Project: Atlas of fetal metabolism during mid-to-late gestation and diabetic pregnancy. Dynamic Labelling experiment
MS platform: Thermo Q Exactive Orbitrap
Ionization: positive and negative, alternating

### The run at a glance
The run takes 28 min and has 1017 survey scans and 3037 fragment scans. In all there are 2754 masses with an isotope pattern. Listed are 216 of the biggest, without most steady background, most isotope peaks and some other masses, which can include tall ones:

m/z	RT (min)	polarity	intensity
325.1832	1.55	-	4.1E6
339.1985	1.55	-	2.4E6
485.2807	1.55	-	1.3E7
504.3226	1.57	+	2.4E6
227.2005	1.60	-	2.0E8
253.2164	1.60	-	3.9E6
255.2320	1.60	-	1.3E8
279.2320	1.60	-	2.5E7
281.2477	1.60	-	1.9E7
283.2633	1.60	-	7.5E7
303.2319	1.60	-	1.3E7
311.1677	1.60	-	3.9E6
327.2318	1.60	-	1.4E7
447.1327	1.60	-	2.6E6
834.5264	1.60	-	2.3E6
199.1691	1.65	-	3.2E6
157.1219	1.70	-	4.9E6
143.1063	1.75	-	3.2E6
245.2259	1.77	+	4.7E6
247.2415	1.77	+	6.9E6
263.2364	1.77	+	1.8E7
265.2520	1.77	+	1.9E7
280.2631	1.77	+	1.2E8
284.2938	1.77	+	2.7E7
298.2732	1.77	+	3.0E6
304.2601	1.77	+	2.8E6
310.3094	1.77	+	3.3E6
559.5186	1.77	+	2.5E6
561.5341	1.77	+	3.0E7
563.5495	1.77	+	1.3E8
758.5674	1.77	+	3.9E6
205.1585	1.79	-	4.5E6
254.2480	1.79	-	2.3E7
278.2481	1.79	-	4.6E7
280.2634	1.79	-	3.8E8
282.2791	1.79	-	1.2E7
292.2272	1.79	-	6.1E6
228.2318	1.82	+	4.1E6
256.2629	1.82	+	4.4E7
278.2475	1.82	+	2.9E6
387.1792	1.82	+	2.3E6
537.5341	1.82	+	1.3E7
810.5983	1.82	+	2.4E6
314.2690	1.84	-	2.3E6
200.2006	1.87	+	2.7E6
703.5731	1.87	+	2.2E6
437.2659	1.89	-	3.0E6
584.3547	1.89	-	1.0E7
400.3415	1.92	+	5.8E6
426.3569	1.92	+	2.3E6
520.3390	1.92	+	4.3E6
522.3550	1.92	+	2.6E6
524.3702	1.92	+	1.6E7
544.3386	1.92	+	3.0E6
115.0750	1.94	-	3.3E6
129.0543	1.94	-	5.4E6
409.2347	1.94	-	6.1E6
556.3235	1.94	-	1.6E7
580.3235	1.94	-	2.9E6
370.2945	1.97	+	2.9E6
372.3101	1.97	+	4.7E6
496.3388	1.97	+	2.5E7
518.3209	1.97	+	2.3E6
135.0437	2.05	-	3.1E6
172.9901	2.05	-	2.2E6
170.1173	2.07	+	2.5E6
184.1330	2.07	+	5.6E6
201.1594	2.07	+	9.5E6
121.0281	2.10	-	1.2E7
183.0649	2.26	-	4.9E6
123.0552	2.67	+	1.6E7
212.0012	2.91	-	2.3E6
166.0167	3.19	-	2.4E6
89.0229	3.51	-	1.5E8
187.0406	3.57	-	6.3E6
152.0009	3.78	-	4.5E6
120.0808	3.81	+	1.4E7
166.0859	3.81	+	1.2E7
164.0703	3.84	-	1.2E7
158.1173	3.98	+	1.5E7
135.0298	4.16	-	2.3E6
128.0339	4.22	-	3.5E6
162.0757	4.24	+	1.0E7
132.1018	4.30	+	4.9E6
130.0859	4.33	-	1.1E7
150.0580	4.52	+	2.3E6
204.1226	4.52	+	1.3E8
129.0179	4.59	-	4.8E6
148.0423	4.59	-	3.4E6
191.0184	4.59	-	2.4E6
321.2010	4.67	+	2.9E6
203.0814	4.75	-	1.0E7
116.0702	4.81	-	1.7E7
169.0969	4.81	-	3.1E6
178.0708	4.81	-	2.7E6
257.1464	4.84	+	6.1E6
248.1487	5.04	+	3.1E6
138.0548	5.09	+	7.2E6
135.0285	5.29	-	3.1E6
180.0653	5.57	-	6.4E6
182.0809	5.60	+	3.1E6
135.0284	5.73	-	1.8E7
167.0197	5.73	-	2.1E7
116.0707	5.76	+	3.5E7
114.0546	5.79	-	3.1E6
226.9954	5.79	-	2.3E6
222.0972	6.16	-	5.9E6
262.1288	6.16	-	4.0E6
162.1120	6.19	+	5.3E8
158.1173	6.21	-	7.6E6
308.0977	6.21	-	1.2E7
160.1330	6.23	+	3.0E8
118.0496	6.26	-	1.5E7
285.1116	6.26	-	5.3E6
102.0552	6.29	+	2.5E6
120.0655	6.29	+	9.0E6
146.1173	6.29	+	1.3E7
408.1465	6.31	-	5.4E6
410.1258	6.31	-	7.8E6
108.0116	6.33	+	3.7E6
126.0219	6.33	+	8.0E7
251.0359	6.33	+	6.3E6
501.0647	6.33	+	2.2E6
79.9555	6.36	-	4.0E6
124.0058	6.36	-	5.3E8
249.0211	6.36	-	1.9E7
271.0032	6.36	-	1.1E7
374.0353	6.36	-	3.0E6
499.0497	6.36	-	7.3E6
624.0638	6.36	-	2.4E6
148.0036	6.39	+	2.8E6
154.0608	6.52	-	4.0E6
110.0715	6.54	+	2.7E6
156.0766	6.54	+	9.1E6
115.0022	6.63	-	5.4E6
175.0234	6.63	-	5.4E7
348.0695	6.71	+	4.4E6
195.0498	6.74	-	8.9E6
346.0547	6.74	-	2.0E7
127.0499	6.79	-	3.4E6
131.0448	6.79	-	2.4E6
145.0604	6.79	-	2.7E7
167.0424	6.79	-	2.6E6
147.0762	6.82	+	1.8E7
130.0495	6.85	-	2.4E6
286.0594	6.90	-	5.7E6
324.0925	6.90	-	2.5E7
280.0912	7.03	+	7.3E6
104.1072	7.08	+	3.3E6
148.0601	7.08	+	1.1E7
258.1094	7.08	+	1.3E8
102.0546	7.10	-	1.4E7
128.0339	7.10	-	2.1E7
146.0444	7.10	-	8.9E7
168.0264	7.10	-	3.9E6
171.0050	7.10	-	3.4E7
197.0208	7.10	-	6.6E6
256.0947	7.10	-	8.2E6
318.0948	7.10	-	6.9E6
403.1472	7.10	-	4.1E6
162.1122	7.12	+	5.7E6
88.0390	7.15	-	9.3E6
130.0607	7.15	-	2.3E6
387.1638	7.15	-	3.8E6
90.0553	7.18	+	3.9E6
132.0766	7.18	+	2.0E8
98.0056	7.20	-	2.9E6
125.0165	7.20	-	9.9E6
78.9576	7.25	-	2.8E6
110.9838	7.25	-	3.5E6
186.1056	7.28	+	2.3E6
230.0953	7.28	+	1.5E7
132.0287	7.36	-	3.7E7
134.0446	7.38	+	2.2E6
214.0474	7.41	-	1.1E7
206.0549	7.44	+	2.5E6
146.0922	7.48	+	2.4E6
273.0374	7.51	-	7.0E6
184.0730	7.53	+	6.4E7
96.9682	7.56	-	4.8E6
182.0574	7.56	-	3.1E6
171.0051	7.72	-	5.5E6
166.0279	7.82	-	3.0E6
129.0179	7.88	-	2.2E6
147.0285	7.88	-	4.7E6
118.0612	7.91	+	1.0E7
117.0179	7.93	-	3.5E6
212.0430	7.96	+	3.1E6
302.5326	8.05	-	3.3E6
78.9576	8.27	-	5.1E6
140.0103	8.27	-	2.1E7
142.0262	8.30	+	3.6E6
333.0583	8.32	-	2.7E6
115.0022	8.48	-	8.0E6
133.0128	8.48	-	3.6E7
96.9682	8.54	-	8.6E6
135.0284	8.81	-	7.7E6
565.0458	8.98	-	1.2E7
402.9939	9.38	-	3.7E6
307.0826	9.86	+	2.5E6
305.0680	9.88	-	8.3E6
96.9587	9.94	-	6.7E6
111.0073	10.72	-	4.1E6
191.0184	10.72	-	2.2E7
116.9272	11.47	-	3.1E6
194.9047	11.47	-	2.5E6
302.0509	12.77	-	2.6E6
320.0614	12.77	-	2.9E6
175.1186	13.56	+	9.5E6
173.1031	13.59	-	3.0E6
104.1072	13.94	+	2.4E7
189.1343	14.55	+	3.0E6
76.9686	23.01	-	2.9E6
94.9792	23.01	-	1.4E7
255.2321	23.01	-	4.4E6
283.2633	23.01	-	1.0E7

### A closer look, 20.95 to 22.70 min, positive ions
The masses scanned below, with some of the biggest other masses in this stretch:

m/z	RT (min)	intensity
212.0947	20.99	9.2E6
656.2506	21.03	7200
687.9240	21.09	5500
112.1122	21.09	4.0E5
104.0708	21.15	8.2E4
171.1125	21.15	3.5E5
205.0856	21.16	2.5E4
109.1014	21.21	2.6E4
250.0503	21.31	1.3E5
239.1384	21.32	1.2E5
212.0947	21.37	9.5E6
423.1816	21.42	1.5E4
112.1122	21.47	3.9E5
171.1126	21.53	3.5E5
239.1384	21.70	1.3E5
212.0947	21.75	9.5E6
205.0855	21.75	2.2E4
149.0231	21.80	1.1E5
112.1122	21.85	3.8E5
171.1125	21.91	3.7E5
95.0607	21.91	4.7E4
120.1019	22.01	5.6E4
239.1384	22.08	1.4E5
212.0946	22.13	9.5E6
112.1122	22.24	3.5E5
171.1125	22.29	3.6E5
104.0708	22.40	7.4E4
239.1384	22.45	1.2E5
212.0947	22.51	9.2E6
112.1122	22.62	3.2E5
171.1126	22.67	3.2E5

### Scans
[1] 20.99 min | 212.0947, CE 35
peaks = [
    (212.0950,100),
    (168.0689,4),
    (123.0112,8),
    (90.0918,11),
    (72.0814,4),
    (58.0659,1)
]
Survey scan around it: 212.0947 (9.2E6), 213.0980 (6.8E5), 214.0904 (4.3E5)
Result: Composition C7H18NO4S+; not identified further. Likely class: Organic sulfonic acids and derivatives.
Fragment ions: 58.0659: C3H8N+; 72.0814: C4H10N+; 90.0918: C4H12NO+; 123.0112: C3H7O3S+; 168.0689: C5H14NO3S+; 212.0950: C7H18NO4S+ (precursor)

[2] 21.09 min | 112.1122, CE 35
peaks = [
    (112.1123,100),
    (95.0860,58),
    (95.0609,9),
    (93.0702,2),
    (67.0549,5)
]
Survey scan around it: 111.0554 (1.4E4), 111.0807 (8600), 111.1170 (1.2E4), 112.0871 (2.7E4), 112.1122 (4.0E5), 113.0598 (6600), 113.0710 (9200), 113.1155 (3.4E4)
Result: Composition C7H14N+; not identified further.
Fragment ions: 67.0549: C5H7+; 95.0860: C7H11+; 112.1123: C7H14N+ (precursor)

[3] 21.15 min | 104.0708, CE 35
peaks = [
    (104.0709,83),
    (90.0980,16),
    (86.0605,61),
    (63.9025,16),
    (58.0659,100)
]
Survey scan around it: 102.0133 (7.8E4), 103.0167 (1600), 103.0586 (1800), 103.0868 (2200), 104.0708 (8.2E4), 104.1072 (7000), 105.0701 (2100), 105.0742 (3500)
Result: Composition C4H10NO2+; not identified further.
Fragment ions: 58.0659: C3H8N+; 86.0605: C4H8NO+; 104.0709: C4H10NO2+ (precursor)

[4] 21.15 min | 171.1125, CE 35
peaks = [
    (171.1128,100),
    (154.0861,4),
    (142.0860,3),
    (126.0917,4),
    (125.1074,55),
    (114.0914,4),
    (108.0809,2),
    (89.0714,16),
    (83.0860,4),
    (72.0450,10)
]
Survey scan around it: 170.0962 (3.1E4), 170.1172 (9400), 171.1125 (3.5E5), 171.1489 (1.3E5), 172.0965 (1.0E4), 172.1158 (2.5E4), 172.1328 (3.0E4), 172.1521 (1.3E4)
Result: Composition C8H15N2O2+; not identified further.
Fragment ions: 72.0450: C3H6NO+; 83.0860: C6H11+; 89.0714: C3H9N2O+; 108.0809: C7H10N+; 114.0914: C6H12NO+; 125.1074: C7H13N2+; 126.0917: C7H12NO+; 142.0860: C7H12NO2+; 154.0861: C8H12NO2+; 171.1128: C8H15N2O2+ (precursor)

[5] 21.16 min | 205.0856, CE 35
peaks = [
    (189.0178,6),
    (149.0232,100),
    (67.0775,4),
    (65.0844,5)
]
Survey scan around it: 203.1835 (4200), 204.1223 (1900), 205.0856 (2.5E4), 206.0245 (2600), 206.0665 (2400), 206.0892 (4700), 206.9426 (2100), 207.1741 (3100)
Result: Composition C12H13O3+; not identified further.
Fragment ions: 149.0232: C8H5O3+
Chance of each structure for C12H14O4 [M+H-H2O]+: Monobutyl phthalate, CCCCOC(=O)c1ccccc1C(=O)O 0.11; something else 0.89

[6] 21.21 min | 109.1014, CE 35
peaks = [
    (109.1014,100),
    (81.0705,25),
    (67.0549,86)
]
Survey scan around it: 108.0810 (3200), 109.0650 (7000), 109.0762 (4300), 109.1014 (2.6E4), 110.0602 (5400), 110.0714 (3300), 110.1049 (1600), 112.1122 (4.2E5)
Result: Composition C8H13+; not identified further.
Fragment ions: 67.0549: C5H7+; 81.0705: C6H9+; 109.1014: C8H13+ (precursor)

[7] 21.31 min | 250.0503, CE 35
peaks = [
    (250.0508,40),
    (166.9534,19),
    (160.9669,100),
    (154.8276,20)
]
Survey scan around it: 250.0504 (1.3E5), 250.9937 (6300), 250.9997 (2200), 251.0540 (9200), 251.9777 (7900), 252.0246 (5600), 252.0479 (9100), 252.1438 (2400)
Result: Composition C7H17KNO4S+; not identified further. Another ion of the same compound would help confirm this.
Fragment ions: 160.9669: C3H6KO3S+; 250.0508: C7H17KNO4S+ (precursor)

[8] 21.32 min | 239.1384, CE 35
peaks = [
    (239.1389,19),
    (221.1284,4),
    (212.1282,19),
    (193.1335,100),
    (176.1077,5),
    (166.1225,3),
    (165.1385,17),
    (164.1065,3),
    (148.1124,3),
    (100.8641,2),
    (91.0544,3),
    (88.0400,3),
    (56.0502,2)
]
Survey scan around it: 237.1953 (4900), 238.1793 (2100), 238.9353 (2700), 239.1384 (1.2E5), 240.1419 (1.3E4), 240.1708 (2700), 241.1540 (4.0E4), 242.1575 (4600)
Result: Composition C12H19N2O3+; not identified further. Likely class: Carboxylic acids and derivatives.
Fragment ions: 165.1385: C10H17N2+; 176.1077: C11H14NO+; 193.1335: C11H17N2O+; 212.1282: C11H18NO3+; 221.1284: C12H17N2O2+; 239.1389: C12H19N2O3+ (precursor)
Chance of each structure for C12H18N2O3 [M+H]+: O=C(O)C1C2CNCC(C2)C2CCCC(=O)N21 0.04; 2-amino-6-(2-formyl-5-methylpyrrol-1-yl)hexanoic acid, Cc1ccc(C=O)n1CCCCC(N)C(=O)O (in silico) 0.04; O=C(O)C1CC2(CN1)CC1(CCCC1)NC2=O 0.03; something else 0.89

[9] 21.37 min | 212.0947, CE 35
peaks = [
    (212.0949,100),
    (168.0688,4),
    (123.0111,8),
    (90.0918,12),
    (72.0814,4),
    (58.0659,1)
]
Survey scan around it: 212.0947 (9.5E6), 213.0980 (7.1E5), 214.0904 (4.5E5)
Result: Composition C7H18NO4S+; not identified further. Likely class: Organic sulfonic acids and derivatives.
Fragment ions: 58.0659: C3H8N+; 72.0814: C4H10N+; 90.0918: C4H12NO+; 123.0111: C3H7O3S+; 168.0688: C5H14NO3S+; 212.0949: C7H18NO4S+ (precursor)

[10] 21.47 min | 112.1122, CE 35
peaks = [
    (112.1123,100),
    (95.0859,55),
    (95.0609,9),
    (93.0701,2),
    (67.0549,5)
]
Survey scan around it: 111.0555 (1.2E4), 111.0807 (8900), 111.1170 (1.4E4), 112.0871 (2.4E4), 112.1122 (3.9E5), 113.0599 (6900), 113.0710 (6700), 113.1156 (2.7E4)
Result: Composition C7H14N+; not identified further.
Fragment ions: 67.0549: C5H7+; 95.0859: C7H11+; 112.1123: C7H14N+ (precursor)

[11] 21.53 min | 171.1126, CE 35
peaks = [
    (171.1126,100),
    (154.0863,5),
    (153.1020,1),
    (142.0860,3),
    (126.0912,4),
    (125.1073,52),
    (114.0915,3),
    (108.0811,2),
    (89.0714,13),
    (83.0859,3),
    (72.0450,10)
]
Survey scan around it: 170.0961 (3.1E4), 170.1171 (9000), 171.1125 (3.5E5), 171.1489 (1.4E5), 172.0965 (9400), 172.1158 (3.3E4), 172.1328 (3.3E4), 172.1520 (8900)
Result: Composition C8H15N2O2+; not identified further.
Fragment ions: 72.0450: C3H6NO+; 83.0859: C6H11+; 89.0714: C3H9N2O+; 114.0915: C6H12NO+; 125.1073: C7H13N2+; 126.0912: C7H12NO+; 142.0860: C7H12NO2+; 154.0863: C8H12NO2+; 171.1126: C8H15N2O2+ (precursor)

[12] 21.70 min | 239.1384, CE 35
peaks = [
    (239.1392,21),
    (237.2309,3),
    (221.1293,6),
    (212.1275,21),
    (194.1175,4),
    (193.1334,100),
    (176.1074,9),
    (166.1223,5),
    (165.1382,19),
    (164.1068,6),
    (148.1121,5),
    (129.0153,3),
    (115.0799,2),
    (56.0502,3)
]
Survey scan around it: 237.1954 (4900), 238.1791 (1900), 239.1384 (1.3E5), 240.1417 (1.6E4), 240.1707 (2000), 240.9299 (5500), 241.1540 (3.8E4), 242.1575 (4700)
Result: Composition C12H19N2O3+; not identified further.
Fragment ions: 148.1121: C10H14N+; 164.1068: C10H14NO+; 165.1382: C10H17N2+; 166.1223: C10H16NO+; 176.1074: C11H14NO+; 193.1334: C11H17N2O+; 212.1275: C11H18NO3+; 221.1293: C12H17N2O2+; 239.1392: C12H19N2O3+ (precursor)
Chance of each structure for C12H18N2O3 [M+H]+: O=C(O)C1C2CNCC(C2)C2CCCC(=O)N21 0.04; 2-amino-6-(2-formyl-5-methylpyrrol-1-yl)hexanoic acid, Cc1ccc(C=O)n1CCCCC(N)C(=O)O (in silico) 0.04; O=C(O)C1CC2(CN1)CC1(CCCC1)NC2=O 0.03; something else 0.89

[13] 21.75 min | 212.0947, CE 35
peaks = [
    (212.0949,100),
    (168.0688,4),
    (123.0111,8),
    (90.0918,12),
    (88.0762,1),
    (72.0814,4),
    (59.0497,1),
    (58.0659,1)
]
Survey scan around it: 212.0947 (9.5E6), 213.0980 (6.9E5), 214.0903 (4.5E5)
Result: Composition C7H18NO4S+; not identified further. Likely class: Organic sulfonic acids and derivatives.
Fragment ions: 58.0659: C3H8N+; 59.0497: C3H7O+; 72.0814: C4H10N+; 88.0762: C4H10NO+; 90.0918: C4H12NO+; 123.0111: C3H7O3S+; 168.0688: C5H14NO3S+; 212.0949: C7H18NO4S+ (precursor)

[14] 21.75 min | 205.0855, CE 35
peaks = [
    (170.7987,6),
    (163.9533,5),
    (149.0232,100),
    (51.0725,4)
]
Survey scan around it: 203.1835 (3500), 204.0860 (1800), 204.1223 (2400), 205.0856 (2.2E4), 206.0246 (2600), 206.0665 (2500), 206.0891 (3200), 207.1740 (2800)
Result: Composition C12H13O3+; not identified further.
Fragment ions: 149.0232: C8H5O3+
Chance of each structure for C12H14O4 [M+H-H2O]+: Monobutyl phthalate, CCCCOC(=O)c1ccccc1C(=O)O 0.11; something else 0.89

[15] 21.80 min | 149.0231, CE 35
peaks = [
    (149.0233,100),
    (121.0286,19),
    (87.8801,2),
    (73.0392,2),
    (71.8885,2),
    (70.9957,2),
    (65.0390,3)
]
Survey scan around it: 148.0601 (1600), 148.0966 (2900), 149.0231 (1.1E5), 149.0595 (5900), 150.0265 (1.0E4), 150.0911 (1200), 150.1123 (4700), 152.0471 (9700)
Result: Composition C8H5O3+; not identified further.
Fragment ions: 65.0390: C5H5+; 121.0286: C7H5O2+; 149.0233: C8H5O3+ (precursor)

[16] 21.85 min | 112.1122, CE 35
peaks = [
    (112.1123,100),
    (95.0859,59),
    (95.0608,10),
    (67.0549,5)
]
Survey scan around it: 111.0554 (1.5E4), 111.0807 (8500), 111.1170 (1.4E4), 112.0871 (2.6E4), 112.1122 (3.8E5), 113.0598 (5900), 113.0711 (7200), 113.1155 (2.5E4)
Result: Composition C7H14N+; not identified further.
Fragment ions: 67.0549: C5H7+; 95.0859: C7H11+; 112.1123: C7H14N+ (precursor)

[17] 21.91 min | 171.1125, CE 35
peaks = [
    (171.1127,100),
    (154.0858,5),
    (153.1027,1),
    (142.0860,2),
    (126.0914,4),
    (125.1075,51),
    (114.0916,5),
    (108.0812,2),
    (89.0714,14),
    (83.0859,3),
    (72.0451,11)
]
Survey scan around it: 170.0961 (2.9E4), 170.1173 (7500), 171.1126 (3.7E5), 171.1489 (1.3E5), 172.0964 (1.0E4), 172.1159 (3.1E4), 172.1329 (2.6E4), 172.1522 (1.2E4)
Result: Composition C8H15N2O2+; not identified further.
Fragment ions: 72.0451: C3H6NO+; 83.0859: C6H11+; 89.0714: C3H9N2O+; 114.0916: C6H12NO+; 125.1075: C7H13N2+; 126.0914: C7H12NO+; 142.0860: C7H12NO2+; 154.0858: C8H12NO2+; 171.1127: C8H15N2O2+ (precursor)

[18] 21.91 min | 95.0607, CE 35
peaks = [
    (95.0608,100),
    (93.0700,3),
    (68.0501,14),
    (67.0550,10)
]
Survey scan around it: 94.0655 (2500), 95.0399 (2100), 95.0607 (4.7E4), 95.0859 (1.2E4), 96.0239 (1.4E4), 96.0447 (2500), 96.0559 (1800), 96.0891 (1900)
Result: Likely formula C5H6N2 ([M+H]+, ion C5H7N2+).
Fragment ions: 68.0501: C4H6N+; 95.0608: C5H7N2+ (precursor)
Chance of each structure for C5H6N2 [M+H]+: 2-methylpyrazine, Cc1cnccn1 0.37; something else 0.63

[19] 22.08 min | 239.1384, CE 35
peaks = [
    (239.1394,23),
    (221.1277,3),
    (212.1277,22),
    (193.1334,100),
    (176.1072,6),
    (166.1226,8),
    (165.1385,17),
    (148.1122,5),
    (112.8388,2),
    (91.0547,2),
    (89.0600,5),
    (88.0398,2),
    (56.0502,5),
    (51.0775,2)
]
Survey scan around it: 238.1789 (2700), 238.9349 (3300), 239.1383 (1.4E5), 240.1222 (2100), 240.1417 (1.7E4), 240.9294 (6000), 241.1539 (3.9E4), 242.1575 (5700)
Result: Composition C12H19N2O3+; not identified further. Likely class: Carboxylic acids and derivatives.
Fragment ions: 56.0502: C3H6N+; 148.1122: C10H14N+; 165.1385: C10H17N2+; 166.1226: C10H16NO+; 176.1072: C11H14NO+; 193.1334: C11H17N2O+; 212.1277: C11H18NO3+; 239.1394: C12H19N2O3+ (precursor)
Chance of each structure for C12H18N2O3 [M+H]+: O=C(O)C1C2CNCC(C2)C2CCCC(=O)N21 0.04; 2-amino-6-(2-formyl-5-methylpyrrol-1-yl)hexanoic acid, Cc1ccc(C=O)n1CCCCC(N)C(=O)O (in silico) 0.04; O=C(O)C1CC2(CN1)CC1(CCCC1)NC2=O 0.03; something else 0.89

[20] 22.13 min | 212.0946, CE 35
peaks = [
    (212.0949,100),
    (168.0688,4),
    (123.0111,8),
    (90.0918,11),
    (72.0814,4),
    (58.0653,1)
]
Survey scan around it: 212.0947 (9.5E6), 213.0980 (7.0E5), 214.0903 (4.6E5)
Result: Composition C7H18NO4S+; not identified further. Likely class: Organic sulfonic acids and derivatives.
Fragment ions: 58.0653: C3H8N+; 72.0814: C4H10N+; 90.0918: C4H12NO+; 123.0111: C3H7O3S+; 168.0688: C5H14NO3S+; 212.0949: C7H18NO4S+ (precursor)

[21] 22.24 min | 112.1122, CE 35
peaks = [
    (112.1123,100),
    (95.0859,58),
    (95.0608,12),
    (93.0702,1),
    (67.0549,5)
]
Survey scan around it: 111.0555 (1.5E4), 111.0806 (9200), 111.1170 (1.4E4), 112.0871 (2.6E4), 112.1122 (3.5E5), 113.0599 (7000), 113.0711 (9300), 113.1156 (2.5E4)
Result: Composition C7H14N+; not identified further.
Fragment ions: 67.0549: C5H7+; 95.0859: C7H11+; 112.1123: C7H14N+ (precursor)

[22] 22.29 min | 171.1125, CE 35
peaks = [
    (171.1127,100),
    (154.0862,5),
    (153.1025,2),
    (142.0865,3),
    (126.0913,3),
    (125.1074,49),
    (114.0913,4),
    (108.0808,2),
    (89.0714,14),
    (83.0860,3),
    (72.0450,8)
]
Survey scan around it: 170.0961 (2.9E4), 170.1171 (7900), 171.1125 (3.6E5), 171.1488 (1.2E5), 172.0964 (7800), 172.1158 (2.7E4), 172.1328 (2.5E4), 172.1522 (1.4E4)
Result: Composition C8H15N2O2+; not identified further.
Fragment ions: 72.0450: C3H6NO+; 83.0860: C6H11+; 89.0714: C3H9N2O+; 108.0808: C7H10N+; 114.0913: C6H12NO+; 125.1074: C7H13N2+; 126.0913: C7H12NO+; 142.0865: C7H12NO2+; 154.0862: C8H12NO2+; 171.1127: C8H15N2O2+ (precursor)

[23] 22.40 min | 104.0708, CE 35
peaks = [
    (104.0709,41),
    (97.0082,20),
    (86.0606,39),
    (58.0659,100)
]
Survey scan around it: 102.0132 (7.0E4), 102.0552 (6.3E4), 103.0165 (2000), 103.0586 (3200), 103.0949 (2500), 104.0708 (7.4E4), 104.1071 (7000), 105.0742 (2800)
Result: Composition C4H10NO2+; not identified further.
Fragment ions: 58.0659: C3H8N+; 86.0606: C4H8NO+; 104.0709: C4H10NO2+ (precursor)
Chance of each structure for C4H9NO2 [M+H]+: 2-(dimethylamino)-2-hydroxyacetaldehyde, CN(C)C(O)C=O 0.24; something else 0.76

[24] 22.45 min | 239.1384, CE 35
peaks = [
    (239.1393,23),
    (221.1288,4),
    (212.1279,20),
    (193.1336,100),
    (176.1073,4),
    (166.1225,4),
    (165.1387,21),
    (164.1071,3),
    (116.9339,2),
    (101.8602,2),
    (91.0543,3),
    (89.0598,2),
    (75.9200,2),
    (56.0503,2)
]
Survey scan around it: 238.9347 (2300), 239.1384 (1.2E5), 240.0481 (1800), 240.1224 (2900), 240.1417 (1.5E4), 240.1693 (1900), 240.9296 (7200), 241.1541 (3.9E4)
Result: Composition C12H19N2O3+; not identified further.
Fragment ions: 165.1387: C10H17N2+; 166.1225: C10H16NO+; 176.1073: C11H14NO+; 193.1336: C11H17N2O+; 212.1279: C11H18NO3+; 221.1288: C12H17N2O2+; 239.1393: C12H19N2O3+ (precursor)
Chance of each structure for C12H18N2O3 [M+H]+: O=C(O)C1C2CNCC(C2)C2CCCC(=O)N21 0.04; 2-amino-6-(2-formyl-5-methylpyrrol-1-yl)hexanoic acid, Cc1ccc(C=O)n1CCCCC(N)C(=O)O (in silico) 0.04; O=C(O)C1CC2(CN1)CC1(CCCC1)NC2=O 0.03; something else 0.89

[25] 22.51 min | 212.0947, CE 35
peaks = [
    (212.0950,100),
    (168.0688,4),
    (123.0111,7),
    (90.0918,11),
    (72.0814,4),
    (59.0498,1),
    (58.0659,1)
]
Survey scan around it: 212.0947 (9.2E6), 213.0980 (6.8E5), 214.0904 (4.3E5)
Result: Composition C7H18NO4S+; not identified further.
Fragment ions: 58.0659: C3H8N+; 59.0498: C3H7O+; 72.0814: C4H10N+; 90.0918: C4H12NO+; 123.0111: C3H7O3S+; 168.0688: C5H14NO3S+; 212.0950: C7H18NO4S+ (precursor)

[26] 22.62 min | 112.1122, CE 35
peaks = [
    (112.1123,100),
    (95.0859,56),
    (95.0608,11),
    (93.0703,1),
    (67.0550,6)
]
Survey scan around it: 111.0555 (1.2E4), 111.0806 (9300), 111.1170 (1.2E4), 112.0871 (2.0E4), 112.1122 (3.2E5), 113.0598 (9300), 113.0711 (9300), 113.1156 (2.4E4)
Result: Composition C7H14N+; not identified further.
Fragment ions: 67.0550: C5H7+; 95.0859: C7H11+; 112.1123: C7H14N+ (precursor)

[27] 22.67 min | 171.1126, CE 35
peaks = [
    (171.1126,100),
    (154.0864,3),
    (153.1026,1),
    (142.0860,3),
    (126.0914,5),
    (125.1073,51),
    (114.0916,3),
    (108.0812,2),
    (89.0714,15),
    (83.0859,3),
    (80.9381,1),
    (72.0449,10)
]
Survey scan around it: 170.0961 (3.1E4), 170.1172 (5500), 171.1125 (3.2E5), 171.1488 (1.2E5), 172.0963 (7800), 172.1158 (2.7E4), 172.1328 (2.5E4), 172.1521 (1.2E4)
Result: Composition C8H15N2O2+; not identified further.
Fragment ions: 72.0449: C3H6NO+; 83.0859: C6H11+; 89.0714: C3H9N2O+; 114.0916: C6H12NO+; 125.1073: C7H13N2+; 126.0914: C7H12NO+; 142.0860: C7H12NO2+; 154.0864: C8H12NO2+; 171.1126: C8H15N2O2+ (precursor)

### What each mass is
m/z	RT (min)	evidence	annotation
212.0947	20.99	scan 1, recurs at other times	C7H18NO4S+ (perhaps background, or a peak's tail)
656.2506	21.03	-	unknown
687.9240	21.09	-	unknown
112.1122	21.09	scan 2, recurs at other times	C7H14N+ (perhaps background, or a peak's tail)
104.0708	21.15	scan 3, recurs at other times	C4H10NO2+ (perhaps background, or a peak's tail)
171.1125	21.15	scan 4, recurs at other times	C8H15N2O2+ (perhaps background, or a peak's tail)
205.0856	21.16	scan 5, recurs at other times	C12H13O3+ (perhaps background, or a peak's tail)
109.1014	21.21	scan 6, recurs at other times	C8H13+ (perhaps background, or a peak's tail)
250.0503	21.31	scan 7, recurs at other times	probably C7H17KNO4S+ (perhaps background, or a peak's tail)
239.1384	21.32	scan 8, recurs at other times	C12H19N2O3+ (perhaps background, or a peak's tail)
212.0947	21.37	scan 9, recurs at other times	C7H18NO4S+ (perhaps background, or a peak's tail)
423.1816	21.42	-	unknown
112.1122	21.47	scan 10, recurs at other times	C7H14N+ (perhaps background, or a peak's tail)
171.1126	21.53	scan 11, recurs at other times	C8H15N2O2+ (perhaps background, or a peak's tail)
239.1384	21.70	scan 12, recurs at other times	C12H19N2O3+ (perhaps background, or a peak's tail)
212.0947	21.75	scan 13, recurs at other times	C7H18NO4S+ (perhaps background, or a peak's tail)
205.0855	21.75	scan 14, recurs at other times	C12H13O3+ (perhaps background, or a peak's tail)
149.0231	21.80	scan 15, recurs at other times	C8H5O3+ (perhaps background, or a peak's tail)
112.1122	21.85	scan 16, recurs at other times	C7H14N+ (perhaps background, or a peak's tail)
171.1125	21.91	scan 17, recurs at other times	C8H15N2O2+ (perhaps background, or a peak's tail)
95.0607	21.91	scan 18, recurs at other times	probably C5H6N2 [M+H]+ (perhaps background, or a peak's tail)
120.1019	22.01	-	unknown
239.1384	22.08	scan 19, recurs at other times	C12H19N2O3+ (perhaps background, or a peak's tail)
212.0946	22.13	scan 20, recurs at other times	C7H18NO4S+ (perhaps background, or a peak's tail)
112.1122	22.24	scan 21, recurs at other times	C7H14N+ (perhaps background, or a peak's tail)
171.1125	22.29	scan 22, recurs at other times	C8H15N2O2+ (perhaps background, or a peak's tail)
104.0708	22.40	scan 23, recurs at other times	C4H10NO2+ (perhaps background, or a peak's tail)
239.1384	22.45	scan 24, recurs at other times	C12H19N2O3+ (perhaps background, or a peak's tail)
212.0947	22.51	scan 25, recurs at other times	C7H18NO4S+ (perhaps background, or a peak's tail)
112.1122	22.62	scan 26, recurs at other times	C7H14N+ (perhaps background, or a peak's tail)
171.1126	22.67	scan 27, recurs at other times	C8H15N2O2+ (perhaps background, or a peak's tail)